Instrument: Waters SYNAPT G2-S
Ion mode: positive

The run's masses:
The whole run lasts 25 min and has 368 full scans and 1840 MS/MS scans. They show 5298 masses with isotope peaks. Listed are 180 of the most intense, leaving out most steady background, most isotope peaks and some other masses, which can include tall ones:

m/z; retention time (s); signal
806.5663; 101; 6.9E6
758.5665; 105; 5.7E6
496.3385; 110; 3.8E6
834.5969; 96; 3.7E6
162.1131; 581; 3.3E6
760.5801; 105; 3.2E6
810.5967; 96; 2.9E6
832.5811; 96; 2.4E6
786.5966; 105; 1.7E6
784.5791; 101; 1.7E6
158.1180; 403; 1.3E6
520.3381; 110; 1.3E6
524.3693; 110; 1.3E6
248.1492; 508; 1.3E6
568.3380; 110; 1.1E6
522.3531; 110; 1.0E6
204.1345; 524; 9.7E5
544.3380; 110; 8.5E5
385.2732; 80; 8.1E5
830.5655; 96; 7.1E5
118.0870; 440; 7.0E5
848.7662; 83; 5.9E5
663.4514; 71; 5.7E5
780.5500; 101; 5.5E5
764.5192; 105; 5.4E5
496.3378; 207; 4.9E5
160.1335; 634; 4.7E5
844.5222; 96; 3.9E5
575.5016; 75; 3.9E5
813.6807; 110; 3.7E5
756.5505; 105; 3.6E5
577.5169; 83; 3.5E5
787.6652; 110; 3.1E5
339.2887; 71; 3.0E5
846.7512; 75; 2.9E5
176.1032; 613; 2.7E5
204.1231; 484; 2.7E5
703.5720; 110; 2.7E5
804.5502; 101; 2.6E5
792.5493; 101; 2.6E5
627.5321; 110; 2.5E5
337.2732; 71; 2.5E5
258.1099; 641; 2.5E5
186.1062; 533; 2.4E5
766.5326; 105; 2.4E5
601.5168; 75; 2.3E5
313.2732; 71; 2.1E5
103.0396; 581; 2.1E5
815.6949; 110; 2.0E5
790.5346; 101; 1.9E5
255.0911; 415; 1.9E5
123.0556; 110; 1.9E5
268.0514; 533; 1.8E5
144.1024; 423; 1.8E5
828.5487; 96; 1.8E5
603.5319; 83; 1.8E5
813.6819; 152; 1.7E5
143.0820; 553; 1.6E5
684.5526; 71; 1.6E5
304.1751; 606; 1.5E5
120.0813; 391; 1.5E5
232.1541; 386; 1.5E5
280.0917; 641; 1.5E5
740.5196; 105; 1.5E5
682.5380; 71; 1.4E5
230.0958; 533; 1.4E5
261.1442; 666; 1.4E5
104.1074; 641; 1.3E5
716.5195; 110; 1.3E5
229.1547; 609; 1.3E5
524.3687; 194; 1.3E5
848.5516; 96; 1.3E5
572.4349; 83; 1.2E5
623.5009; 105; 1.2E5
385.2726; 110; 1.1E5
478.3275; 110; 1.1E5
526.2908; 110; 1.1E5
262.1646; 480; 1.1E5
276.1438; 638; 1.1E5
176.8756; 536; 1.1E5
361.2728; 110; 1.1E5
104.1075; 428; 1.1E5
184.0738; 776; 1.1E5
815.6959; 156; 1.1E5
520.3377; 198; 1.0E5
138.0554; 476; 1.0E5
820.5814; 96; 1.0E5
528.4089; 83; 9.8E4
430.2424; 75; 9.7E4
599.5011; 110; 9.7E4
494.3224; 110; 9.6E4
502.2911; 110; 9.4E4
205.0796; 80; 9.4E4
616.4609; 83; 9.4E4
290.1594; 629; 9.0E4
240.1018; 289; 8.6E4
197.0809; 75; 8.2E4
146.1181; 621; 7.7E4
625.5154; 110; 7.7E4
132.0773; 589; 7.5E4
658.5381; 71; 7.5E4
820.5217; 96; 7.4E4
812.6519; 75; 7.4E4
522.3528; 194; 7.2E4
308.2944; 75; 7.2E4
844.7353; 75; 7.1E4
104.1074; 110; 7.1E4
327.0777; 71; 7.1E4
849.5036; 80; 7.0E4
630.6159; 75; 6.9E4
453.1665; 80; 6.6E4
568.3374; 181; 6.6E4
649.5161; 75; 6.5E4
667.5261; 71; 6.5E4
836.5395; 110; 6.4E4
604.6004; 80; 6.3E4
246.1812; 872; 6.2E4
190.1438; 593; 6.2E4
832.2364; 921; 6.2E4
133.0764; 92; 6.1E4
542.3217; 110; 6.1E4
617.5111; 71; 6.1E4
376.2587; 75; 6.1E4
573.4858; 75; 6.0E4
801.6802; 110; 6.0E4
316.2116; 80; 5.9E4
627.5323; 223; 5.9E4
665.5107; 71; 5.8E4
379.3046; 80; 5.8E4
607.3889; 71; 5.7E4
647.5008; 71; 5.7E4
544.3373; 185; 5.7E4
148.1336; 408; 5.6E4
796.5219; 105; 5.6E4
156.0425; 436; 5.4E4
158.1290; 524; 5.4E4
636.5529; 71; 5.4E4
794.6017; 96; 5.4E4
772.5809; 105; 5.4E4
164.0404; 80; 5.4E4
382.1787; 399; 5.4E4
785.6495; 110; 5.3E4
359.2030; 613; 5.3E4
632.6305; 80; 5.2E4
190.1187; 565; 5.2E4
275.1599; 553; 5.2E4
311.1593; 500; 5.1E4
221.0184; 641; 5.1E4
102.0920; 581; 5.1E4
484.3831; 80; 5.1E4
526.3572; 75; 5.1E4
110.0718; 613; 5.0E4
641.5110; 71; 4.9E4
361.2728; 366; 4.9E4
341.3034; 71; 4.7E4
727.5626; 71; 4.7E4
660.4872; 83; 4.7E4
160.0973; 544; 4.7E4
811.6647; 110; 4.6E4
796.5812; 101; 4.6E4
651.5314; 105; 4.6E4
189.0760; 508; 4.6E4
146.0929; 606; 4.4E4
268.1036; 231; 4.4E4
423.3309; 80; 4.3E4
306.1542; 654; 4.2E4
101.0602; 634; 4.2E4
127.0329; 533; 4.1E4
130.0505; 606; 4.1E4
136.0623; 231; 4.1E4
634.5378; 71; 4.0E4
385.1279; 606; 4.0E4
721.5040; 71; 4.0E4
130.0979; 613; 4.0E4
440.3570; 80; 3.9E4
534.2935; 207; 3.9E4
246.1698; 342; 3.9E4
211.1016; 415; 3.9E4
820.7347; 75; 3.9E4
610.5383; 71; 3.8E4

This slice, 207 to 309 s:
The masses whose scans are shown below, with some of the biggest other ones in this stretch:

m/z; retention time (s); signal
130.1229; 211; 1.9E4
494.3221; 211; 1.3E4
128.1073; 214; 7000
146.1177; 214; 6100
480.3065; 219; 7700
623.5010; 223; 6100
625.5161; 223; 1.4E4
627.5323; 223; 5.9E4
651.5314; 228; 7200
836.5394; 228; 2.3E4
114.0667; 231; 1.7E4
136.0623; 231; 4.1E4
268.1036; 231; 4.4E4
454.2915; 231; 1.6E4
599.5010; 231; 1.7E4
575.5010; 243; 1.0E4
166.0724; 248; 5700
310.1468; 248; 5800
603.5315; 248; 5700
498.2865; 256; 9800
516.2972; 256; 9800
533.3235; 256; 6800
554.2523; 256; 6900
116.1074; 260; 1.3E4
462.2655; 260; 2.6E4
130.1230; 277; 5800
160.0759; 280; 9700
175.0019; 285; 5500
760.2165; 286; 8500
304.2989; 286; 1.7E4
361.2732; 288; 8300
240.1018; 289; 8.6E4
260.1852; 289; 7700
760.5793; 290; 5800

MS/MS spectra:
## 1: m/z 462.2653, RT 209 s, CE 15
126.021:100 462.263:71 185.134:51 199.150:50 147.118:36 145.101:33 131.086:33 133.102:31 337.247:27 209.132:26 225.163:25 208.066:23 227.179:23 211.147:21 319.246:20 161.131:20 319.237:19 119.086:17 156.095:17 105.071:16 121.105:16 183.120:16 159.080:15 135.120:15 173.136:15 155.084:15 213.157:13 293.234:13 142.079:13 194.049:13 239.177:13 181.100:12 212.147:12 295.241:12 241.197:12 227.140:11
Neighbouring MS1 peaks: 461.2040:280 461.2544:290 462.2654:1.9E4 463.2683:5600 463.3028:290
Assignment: Fragments with one fitting formula: 147.118 C11H15+, 133.102 C10H13+, 131.086 C10H11+, 119.086 C9H11+, 105.071 C8H9+.

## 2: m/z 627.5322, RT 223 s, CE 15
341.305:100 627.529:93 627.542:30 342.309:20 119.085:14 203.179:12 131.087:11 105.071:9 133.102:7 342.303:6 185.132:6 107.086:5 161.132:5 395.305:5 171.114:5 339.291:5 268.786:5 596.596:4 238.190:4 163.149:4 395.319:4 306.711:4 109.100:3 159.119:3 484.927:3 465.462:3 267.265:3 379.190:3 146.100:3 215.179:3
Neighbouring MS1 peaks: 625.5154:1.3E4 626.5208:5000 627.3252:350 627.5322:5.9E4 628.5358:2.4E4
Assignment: Best ion formula, uncertain: C41H71O4+. (p = 0.75).
Assigned peaks:
105.071 C8H9+
107.086 C8H11+
119.085 C9H11+
131.087 C10H11+
133.102 C10H13+
161.132 C12H17+
185.132 C14H17+
203.179 C15H23+
339.291 C21H39O3+
341.305 C21H41O3+
627.529 C41H71O4+ (precursor)
627.542 C41H71O4+ (precursor)

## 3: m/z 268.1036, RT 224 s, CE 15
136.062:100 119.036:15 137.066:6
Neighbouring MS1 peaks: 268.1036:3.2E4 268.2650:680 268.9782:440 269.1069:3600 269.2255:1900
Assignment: [M+H]+ of C10H13N5O4; best candidate, uncertain: Adenosine, Nc1ncnc2c1ncn2C1OC(CO)C(O)C1O. (p = 0.65).
Assigned peaks:
119.036 C5H3N4+
136.062 C5H6N5+
Candidates for C10H13N5O4 [M+H]+, with the chance of each:
0.65 Adenosine, Nc1ncnc2c1ncn2C1OC(CO)C(O)C1O
0.35 none of these

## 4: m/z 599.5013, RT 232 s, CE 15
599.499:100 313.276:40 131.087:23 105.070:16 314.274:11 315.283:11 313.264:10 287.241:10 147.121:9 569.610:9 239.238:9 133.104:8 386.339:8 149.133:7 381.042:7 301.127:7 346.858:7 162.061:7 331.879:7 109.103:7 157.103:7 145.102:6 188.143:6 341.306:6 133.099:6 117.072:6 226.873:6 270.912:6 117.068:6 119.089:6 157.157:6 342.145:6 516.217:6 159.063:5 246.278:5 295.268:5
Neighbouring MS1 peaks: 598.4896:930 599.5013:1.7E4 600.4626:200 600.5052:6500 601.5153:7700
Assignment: Fragments with one fitting formula: 149.133 C11H17+, 145.102 C11H13+, 131.087 C10H11+, 105.070 C8H9+.

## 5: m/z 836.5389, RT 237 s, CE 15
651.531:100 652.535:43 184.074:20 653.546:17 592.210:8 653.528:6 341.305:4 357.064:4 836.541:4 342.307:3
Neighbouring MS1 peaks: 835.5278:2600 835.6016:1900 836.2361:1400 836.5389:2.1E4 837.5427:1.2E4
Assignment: [M+H]+ of PS 40:6, C46H78NO10P (rule-based lipid annotation). Only the total of carbons and double bonds is known.
Assigned peaks:
653.528 C39H74O5P+
836.541 C46H79NO10P+ (precursor)

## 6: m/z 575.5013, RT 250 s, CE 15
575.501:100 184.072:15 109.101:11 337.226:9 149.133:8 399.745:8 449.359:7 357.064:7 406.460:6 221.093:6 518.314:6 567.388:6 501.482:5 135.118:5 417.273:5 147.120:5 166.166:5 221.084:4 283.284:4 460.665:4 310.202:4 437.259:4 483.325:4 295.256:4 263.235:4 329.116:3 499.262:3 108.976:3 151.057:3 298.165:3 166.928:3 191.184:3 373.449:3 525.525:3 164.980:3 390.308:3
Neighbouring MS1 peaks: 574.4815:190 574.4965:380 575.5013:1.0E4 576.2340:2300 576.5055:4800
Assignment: Fragments with one fitting formula: 149.133 C11H17+, 109.101 C8H13+.

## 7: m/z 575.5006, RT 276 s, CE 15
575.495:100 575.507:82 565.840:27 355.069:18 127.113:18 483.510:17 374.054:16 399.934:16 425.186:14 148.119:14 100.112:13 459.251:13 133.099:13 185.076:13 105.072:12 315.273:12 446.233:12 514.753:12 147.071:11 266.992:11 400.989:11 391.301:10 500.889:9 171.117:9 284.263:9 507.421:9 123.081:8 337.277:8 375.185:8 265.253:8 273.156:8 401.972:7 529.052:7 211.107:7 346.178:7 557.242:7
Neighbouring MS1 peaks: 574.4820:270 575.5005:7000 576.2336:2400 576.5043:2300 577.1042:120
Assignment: Fragments with one fitting formula: 171.117 C13H15+, 127.113 C8H15O+, 100.112 C6H14N+.

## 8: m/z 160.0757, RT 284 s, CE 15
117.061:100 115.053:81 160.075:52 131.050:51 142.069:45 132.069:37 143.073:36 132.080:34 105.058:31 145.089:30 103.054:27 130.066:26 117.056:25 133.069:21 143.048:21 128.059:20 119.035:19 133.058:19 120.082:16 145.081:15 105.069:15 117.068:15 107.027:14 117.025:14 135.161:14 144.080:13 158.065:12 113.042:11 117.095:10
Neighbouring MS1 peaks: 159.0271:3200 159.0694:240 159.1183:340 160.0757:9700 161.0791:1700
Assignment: Best ion formula, uncertain: C10H10NO+.

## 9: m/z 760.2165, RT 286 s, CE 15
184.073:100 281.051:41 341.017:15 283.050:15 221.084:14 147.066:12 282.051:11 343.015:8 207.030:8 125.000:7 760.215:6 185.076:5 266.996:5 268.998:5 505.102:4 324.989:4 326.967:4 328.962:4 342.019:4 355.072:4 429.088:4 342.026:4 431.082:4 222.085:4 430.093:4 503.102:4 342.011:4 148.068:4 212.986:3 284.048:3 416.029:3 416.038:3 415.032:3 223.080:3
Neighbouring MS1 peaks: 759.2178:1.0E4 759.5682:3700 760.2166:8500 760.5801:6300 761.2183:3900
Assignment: Likely siloxane background ion. This scan alone may not settle the call. (p = 0.93) The spectrum may be mixed.

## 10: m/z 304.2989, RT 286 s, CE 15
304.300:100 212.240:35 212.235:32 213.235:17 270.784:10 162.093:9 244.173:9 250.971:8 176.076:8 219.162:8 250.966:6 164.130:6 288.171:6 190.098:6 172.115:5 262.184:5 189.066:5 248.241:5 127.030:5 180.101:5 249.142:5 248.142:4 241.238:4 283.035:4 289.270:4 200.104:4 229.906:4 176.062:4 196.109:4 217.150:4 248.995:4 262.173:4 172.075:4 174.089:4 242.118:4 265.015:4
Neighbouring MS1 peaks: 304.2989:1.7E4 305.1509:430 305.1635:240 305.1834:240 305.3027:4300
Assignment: Best ion formula, uncertain: C21H38N+.

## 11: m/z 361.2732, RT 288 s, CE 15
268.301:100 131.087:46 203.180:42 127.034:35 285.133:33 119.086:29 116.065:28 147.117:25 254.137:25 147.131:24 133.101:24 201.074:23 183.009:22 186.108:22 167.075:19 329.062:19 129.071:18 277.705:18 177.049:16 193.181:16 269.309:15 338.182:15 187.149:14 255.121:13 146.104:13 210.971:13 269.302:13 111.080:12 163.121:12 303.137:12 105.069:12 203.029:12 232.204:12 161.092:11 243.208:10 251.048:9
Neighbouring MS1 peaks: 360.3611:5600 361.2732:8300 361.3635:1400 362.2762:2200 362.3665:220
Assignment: Best ion formula, uncertain: C23H37O3+. Some main peaks are unassigned, so the spectrum may be mixed.

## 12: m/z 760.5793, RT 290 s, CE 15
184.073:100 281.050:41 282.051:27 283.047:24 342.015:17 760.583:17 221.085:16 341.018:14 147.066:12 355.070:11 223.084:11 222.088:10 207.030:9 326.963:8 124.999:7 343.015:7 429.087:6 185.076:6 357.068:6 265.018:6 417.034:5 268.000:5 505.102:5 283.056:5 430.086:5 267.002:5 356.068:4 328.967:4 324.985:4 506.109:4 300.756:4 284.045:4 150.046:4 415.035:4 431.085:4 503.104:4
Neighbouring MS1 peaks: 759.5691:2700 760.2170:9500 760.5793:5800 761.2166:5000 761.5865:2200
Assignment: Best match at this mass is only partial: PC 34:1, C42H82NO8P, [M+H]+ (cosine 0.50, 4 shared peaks). The spectrum may be mixed.

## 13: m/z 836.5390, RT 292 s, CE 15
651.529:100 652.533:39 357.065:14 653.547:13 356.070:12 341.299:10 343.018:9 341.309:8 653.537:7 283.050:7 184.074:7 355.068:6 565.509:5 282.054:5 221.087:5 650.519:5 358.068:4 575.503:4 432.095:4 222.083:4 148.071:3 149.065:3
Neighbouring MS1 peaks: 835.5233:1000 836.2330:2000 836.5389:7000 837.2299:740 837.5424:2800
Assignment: Lipid: PS 40:6 (C46H78NO10P, [M+H]+). Sum composition; the individual chains are not resolved.
Assigned peaks:
357.065 C22H14O3P+
575.503 C37H67O4+

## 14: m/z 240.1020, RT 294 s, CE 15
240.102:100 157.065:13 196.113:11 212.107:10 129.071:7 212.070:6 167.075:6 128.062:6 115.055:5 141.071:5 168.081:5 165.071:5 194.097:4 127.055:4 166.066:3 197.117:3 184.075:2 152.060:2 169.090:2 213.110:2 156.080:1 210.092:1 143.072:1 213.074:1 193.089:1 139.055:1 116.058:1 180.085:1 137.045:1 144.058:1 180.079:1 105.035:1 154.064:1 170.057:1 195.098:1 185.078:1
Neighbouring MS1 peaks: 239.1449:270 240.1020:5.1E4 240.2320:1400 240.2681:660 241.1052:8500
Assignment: Reads as calcium adduct ion (CaC9H18N3O2+). (p = 0.54)

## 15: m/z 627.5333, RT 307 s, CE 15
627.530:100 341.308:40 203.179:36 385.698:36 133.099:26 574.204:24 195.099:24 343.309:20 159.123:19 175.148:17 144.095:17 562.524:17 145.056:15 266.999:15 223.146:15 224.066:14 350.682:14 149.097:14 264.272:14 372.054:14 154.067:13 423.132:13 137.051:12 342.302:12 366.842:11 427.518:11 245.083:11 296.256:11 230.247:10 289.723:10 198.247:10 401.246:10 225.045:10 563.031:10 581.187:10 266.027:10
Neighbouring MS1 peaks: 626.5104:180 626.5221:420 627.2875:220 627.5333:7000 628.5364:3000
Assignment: Fragments with one fitting formula: 149.097 C10H13O+.

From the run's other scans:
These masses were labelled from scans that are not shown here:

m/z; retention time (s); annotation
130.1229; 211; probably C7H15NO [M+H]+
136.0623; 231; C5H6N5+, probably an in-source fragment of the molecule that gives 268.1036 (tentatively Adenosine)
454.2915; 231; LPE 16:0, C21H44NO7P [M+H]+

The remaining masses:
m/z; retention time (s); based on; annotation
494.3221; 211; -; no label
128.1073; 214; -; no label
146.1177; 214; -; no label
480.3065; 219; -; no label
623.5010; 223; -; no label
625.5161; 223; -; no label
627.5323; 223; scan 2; tentatively C41H71O4+
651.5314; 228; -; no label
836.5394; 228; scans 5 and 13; PS 40:6, C46H78NO10P [M+H]+
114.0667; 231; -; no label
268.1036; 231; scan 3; tentatively Adenosine, C10H13N5O4 [M+H]+
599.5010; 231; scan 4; no label
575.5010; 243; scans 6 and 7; no label
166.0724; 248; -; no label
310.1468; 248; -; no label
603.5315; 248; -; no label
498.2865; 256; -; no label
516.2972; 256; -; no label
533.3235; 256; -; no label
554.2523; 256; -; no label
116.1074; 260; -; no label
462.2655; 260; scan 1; no label
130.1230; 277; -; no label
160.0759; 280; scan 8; tentatively C10H10NO+
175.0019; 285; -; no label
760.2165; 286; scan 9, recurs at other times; probably a siloxane background ion (perhaps background, or a peak's tail)
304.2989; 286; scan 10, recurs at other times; tentatively C21H38N+ (perhaps background, or a peak's tail)
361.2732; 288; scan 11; tentatively C23H37O3+ (the spectrum may be mixed)
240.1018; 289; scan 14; probably a calcium adduct ion
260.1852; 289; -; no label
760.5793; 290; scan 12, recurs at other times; no label (perhaps background, or a peak's tail)

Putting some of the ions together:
- At 231 s, 2 masses probably come from one molecule, tentatively Adenosine (C10H13N5O4): 268.1036 [M+H]+ and 136.0623 fragment.